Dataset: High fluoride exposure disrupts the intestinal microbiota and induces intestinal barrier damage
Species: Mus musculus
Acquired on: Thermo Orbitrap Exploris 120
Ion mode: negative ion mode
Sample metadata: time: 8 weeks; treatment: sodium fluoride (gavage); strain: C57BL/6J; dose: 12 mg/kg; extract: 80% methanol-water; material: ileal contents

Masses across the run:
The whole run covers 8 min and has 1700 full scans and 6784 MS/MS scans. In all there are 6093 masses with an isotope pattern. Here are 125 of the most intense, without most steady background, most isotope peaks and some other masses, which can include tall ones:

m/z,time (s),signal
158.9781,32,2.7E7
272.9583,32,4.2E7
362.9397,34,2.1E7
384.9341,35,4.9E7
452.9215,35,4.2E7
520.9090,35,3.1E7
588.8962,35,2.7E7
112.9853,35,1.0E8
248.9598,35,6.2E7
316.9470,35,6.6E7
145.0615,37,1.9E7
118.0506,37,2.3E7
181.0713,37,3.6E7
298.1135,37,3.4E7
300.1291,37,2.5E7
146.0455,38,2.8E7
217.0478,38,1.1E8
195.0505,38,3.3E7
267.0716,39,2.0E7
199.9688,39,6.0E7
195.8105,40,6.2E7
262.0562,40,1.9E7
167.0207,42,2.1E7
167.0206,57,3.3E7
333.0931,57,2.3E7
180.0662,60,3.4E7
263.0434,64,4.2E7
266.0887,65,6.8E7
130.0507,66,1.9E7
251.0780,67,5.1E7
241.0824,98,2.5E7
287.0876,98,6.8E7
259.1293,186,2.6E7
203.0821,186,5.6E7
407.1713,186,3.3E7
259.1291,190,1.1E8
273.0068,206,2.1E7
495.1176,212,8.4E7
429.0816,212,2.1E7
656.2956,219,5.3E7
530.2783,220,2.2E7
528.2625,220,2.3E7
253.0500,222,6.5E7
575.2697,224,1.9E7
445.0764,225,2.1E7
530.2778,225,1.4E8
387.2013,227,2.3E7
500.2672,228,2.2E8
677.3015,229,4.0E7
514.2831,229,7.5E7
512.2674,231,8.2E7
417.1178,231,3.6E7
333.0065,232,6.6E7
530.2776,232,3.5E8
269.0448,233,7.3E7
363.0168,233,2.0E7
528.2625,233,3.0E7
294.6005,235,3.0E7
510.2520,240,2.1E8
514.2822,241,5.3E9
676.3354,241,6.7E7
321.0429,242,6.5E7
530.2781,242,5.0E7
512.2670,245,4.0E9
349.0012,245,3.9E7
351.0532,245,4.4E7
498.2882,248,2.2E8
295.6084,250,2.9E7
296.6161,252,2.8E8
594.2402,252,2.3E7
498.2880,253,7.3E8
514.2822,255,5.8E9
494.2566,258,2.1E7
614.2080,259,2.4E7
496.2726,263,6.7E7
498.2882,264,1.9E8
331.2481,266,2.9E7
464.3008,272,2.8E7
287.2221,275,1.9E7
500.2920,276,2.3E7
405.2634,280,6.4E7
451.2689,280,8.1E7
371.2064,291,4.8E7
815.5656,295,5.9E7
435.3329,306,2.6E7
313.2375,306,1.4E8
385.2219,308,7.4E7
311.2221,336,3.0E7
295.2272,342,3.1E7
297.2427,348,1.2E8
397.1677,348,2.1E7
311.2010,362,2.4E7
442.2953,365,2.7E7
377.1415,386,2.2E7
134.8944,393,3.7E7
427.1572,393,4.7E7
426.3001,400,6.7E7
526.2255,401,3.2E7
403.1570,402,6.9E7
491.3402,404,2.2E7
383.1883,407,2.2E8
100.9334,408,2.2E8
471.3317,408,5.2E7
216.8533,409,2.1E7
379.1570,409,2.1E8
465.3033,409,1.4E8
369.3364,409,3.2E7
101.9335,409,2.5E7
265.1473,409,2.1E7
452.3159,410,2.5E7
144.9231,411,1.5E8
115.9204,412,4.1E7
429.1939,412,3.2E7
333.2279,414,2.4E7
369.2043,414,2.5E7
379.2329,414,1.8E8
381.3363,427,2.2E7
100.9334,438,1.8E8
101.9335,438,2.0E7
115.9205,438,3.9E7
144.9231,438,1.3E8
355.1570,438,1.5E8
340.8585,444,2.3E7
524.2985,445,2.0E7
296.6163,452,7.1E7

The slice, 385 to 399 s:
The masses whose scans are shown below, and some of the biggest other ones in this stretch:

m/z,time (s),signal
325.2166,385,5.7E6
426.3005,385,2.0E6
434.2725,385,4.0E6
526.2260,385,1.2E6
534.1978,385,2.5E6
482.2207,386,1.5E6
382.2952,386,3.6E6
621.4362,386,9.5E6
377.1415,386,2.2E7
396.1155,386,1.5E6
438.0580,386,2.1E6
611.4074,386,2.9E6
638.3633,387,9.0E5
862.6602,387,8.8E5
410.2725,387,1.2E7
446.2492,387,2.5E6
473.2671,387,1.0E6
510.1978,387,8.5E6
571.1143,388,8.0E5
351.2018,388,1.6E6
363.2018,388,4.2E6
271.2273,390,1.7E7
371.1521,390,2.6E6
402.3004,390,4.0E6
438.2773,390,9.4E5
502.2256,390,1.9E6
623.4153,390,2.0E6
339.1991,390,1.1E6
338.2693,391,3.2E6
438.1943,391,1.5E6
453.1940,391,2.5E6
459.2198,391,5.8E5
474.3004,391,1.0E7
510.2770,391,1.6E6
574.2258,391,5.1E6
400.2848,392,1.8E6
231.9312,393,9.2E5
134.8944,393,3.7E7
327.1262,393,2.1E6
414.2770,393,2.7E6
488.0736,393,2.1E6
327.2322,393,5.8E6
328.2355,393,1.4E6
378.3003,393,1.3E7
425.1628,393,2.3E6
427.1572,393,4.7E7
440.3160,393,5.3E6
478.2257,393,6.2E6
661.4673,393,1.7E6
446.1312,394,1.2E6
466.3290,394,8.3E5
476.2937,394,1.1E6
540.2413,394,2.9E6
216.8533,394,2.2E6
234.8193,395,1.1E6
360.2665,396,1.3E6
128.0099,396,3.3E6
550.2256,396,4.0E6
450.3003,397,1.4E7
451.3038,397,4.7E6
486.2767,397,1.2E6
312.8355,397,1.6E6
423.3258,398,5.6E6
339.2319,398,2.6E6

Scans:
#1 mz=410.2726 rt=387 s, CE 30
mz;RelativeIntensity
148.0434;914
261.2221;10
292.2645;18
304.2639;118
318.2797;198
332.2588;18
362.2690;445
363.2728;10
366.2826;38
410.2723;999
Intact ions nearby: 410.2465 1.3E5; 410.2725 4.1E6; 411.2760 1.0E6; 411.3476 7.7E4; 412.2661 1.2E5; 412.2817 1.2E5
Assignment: The ion is C23H40NO3S-. Class: Carboxylic acids and derivatives.
Peaks:
  148.0434 C5H10NO2S-
  304.2639 C20H34NO-
  318.2797 C21H36NO-
  362.2690 C22H36NO3-
  366.2826 C22H40NOS-
  410.2723 C23H40NO3S- precursor

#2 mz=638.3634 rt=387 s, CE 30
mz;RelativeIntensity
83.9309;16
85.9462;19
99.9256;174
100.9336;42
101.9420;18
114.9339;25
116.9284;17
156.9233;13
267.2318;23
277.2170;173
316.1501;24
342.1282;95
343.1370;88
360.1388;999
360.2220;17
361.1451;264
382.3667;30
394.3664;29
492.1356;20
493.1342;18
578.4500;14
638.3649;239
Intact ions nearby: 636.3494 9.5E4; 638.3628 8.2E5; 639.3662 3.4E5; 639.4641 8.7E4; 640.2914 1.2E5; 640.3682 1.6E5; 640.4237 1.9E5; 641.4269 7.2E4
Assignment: C34H46F2N7O3- fits the precursor's mass; [M-H]- of C34H47F2N7O3. Structure not assigned.
Peaks:
  343.1370 C18H17F2N4O-
  638.3649 C34H46F2N7O3- precursor

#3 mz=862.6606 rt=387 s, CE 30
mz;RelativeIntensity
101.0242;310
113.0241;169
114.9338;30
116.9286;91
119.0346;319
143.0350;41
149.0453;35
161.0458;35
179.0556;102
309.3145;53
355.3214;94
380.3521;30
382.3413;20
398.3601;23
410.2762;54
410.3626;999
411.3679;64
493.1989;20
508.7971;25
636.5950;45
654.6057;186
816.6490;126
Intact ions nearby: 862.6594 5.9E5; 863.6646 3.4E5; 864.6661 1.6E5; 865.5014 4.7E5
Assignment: Lipid HexCer 40:0;O4 (C46H91NO10, [M+HCOO]-); chains and positions are not fixed.
Peaks:
  101.0242 C4H5O3-
  113.0241 C5H5O3-
  119.0346 C4H7O4-
  143.0350 C6H7O4-
  179.0556 C6H11O6-
  355.3214 C22H43O3-
  410.2762 C19H40NO8-
  410.3626 C25H48NO3-

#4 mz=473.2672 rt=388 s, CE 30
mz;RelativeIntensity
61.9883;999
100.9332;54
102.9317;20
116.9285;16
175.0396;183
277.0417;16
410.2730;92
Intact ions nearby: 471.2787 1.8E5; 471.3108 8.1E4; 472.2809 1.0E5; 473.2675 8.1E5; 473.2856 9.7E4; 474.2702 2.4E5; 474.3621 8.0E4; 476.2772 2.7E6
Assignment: Comes out with scan 1, and the two masses fit one molecule, C23H41NO3S, as [M-H]- there and [M+NO3]- here. Without that clue: Ranked ion formulas (unconfirmed): C23H41N2O6S- 0.17.

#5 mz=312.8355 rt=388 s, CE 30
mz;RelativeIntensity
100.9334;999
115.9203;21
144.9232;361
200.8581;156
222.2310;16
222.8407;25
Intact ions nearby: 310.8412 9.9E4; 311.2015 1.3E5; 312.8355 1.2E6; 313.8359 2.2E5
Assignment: Likely inorganic or metal-containing ion.

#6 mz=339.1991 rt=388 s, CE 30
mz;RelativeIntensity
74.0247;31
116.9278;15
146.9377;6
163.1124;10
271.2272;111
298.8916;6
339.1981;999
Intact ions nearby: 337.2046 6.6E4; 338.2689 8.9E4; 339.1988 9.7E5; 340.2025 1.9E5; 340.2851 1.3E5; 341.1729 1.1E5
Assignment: Best ion formula, uncertain: C19H31O3S-. A better scan would help confirm this.

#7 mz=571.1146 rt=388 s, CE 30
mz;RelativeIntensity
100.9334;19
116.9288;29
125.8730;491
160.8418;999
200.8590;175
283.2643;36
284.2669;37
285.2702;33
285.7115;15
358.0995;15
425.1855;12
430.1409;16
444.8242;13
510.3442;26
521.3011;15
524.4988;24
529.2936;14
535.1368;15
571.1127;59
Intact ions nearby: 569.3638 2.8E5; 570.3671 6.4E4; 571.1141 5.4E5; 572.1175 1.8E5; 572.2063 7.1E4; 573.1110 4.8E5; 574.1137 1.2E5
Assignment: Likely inorganic or metal-containing ion.

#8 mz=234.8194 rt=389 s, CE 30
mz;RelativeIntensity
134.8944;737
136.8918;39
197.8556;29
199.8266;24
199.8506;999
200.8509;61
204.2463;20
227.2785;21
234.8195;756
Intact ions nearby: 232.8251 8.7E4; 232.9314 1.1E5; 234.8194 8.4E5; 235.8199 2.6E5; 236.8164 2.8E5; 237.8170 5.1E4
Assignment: Likely inorganic or metal-containing ion.

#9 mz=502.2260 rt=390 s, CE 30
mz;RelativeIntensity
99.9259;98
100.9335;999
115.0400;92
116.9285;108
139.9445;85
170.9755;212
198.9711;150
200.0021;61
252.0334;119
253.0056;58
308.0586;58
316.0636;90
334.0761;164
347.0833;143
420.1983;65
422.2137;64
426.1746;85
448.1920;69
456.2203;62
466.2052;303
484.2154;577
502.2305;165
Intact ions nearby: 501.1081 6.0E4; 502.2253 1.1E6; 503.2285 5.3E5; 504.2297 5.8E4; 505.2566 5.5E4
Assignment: Losses from the precursor: H2O to 484.2154, 2 H2O to 466.2052.

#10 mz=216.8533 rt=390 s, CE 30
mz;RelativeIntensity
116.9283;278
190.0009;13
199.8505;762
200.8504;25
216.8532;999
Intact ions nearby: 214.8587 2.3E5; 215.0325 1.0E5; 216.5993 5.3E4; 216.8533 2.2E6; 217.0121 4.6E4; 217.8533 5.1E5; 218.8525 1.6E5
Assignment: Likely inorganic or metal-containing ion.

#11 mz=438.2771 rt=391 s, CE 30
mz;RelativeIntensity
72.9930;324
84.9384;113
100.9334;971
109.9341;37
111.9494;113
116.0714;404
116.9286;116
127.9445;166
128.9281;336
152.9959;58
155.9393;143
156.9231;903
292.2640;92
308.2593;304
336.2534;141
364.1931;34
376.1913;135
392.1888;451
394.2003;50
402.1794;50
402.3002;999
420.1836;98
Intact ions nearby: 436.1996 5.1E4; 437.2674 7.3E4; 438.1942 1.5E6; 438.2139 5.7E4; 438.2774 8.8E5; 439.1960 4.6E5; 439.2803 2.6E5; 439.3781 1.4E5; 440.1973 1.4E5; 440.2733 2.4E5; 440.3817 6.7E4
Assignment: The ion is C25H41ClNO3-. Another ion of the same compound would help confirm this. Much of the strong signal is not assigned to this ion. The spectrum may be mixed.

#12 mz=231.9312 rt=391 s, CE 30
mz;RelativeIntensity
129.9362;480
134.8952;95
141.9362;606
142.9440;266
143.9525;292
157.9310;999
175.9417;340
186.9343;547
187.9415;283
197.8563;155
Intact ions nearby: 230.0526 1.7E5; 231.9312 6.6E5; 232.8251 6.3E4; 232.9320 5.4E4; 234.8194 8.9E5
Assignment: Likely inorganic or metal-containing ion.

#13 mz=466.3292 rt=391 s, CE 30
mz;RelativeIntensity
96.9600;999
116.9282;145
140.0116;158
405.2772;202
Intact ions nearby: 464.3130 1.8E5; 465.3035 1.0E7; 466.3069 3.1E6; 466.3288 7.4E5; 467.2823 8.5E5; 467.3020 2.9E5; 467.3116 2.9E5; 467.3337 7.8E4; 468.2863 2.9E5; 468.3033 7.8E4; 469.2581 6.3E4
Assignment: Best ion formula, uncertain: C23H49NO6P-. The spectrum may be mixed.

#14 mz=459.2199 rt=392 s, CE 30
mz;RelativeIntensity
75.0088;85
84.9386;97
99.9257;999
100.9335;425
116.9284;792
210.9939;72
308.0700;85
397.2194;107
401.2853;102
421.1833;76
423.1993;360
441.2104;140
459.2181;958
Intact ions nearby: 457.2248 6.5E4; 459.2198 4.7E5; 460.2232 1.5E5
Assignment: Losses from the precursor: H2O to 441.2104, 2 H2O to 423.1993.

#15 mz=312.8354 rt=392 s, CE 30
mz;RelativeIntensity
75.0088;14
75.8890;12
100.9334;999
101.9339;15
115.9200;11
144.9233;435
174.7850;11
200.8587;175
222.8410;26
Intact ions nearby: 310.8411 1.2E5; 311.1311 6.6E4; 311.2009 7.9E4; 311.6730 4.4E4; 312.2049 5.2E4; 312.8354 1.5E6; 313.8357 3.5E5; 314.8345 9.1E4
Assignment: Likely inorganic or metal-containing ion.

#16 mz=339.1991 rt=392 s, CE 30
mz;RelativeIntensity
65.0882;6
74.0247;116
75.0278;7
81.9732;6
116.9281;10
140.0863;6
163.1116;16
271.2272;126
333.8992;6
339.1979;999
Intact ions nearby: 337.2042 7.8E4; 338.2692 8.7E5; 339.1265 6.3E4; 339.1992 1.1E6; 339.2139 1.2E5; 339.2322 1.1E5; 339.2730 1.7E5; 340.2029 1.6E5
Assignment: Best ion formula, uncertain: C19H31O3S-. A better scan would help confirm this.

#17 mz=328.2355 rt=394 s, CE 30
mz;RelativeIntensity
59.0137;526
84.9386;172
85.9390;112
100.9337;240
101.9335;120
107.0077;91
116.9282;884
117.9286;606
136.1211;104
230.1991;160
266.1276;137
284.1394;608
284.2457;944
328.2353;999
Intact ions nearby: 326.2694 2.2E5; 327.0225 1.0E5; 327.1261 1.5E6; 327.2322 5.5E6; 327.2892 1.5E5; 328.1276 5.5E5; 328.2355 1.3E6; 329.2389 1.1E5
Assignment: The ion is C22H31O2-. The selected precursor is its M+1 isotope peak.

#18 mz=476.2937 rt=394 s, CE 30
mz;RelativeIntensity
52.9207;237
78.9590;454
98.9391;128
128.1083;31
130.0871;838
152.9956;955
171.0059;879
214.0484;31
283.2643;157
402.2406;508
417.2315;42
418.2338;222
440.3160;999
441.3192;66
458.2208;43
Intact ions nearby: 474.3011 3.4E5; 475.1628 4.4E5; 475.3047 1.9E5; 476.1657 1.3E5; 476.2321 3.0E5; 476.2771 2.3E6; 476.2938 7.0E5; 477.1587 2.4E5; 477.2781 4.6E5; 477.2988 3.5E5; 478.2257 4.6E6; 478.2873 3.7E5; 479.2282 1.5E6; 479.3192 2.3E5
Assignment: Best ion formula, uncertain: C28H43ClNO3-. Another ion of the same compound would help confirm this. The spectrum may be mixed.

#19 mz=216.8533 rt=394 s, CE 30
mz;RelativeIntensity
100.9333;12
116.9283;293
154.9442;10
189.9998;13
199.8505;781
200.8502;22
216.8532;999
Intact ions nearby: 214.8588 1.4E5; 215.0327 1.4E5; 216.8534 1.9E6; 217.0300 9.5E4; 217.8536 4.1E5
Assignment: Likely inorganic or metal-containing ion.

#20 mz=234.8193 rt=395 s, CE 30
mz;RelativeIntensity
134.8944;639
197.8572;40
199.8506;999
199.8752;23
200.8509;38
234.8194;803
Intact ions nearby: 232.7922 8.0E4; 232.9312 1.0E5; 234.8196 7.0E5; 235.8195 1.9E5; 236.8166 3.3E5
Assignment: Likely inorganic or metal-containing ion.

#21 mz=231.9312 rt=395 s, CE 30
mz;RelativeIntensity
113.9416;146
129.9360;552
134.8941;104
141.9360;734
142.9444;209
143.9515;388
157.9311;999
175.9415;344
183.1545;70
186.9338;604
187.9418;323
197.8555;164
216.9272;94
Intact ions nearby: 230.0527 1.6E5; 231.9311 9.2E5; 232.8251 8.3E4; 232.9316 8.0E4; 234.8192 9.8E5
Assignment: Likely inorganic or metal-containing ion.

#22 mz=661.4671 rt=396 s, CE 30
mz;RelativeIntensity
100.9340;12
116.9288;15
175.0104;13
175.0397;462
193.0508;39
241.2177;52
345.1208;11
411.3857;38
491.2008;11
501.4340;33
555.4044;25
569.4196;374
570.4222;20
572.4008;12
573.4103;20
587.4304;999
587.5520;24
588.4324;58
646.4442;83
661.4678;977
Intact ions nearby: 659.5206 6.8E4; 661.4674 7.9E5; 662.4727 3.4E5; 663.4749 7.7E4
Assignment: The ion is C39H65O8-. Class: Cinnamic acids and derivatives.
Peaks:
  175.0397 C10H7O3-
  241.2177 C15H29O2-
  569.4196 C36H57O5-
  587.4304 C36H59O6-
  661.4678 C39H65O8- precursor

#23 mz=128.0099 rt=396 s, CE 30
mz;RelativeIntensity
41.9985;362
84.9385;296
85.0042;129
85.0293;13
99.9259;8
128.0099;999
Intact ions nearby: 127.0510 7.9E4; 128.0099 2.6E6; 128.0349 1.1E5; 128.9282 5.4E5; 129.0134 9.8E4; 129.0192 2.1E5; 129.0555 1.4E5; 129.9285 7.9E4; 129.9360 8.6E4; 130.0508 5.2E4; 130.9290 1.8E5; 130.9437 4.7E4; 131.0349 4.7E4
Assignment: The ion is C3H2N3O3-.
Peaks:
  41.9985 CNO-
  85.0042 C2HN2O2-
  128.0099 C3H2N3O3- precursor

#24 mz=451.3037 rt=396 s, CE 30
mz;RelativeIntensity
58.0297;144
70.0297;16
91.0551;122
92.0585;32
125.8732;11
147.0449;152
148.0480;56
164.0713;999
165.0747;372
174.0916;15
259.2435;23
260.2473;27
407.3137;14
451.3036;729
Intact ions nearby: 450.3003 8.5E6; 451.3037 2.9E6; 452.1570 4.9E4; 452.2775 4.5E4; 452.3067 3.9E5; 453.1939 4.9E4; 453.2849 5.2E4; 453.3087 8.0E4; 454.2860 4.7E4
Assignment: Tentatively the lipid FA 20:4 amide of phenylalanine (C29H41NO3, [M-H]-). The selected precursor is its M+1 isotope peak.

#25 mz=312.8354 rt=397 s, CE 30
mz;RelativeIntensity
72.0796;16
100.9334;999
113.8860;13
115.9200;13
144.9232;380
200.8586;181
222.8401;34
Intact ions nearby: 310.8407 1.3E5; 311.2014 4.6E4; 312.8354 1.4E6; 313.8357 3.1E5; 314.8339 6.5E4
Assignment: Likely inorganic or metal-containing ion.

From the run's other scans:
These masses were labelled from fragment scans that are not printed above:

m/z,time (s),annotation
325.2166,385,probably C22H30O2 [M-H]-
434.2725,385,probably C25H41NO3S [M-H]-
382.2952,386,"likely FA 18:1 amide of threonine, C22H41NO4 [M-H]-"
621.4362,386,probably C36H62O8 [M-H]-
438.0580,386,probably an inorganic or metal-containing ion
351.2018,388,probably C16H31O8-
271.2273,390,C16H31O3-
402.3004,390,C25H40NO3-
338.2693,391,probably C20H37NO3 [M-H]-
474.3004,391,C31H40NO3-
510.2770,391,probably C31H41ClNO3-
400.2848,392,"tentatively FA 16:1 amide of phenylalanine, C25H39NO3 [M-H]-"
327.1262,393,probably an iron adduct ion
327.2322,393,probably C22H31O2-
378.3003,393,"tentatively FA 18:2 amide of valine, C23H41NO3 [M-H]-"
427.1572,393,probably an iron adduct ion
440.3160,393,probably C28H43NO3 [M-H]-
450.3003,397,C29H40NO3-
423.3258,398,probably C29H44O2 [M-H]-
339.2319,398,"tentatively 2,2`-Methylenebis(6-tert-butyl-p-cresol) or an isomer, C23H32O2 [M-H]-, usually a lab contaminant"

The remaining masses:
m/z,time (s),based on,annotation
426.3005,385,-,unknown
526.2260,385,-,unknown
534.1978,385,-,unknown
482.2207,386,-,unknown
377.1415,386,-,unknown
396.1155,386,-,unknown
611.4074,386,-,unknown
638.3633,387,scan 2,probably C34H47F2N7O3 [M-H]-
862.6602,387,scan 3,"HexCer 40:0;O4, C46H91NO10 [M+HCOO]-"
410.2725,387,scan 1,"C23H40NO3S-, which with 446.2492 and 473.2671 fits [M-H]- of C23H41NO3S"
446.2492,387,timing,probably [M+Cl]- of the molecule that gives 410.2725 (C23H41NO3S)
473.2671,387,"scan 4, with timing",probably [M+NO3]- of the molecule that gives 410.2725 (C23H41NO3S)
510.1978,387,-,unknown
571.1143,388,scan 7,probably an inorganic or metal-containing ion
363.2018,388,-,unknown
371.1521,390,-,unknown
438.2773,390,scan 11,probably C25H41ClNO3- (the spectrum may be mixed)
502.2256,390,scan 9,unknown
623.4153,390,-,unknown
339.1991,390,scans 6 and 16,tentatively C19H31O3S-
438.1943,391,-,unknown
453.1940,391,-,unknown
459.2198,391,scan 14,unknown
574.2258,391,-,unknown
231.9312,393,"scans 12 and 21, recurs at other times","probably an inorganic or metal-containing ion (perhaps background, or a peak's tail)"
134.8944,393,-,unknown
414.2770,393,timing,probably [M+Cl]- of the molecule that gives 378.3003 (tentatively FA 18:2 amide of valine)
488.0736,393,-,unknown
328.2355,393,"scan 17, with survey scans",probably an isotope peak of 327.2322
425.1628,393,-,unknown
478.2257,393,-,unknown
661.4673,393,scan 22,C39H65O8-
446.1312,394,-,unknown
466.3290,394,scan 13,tentatively C23H49NO6P- (the spectrum may be mixed)
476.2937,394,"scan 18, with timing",probably [M+Cl]- of the molecule that gives 440.3160 (C28H43NO3)
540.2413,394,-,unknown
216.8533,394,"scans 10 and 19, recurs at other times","probably an inorganic or metal-containing ion (perhaps background, or a peak's tail)"
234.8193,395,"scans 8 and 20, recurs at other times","probably an inorganic or metal-containing ion (perhaps background, or a peak's tail)"
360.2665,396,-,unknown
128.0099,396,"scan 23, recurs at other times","C3H2N3O3- (perhaps background, or a peak's tail)"
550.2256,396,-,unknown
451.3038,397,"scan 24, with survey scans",probably an isotope peak of 450.3003
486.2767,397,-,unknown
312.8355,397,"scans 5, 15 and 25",probably an inorganic or metal-containing ion

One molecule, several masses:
- At 387 s, 3 masses probably come from one molecule, C23H41NO3S: 410.2725 [M-H]-, 446.2492 [M+Cl]- and 473.2671 [M+NO3]-.
- At 393 s, 2 masses probably come from one molecule, tentatively FA 18:2 amide of valine (C23H41NO3): 378.3003 [M-H]- and 414.2770 [M+Cl]-.
- At 393 s, 2 masses probably come from one molecule, C28H43NO3: 440.3160 [M-H]- and 476.2937 [M+Cl]-.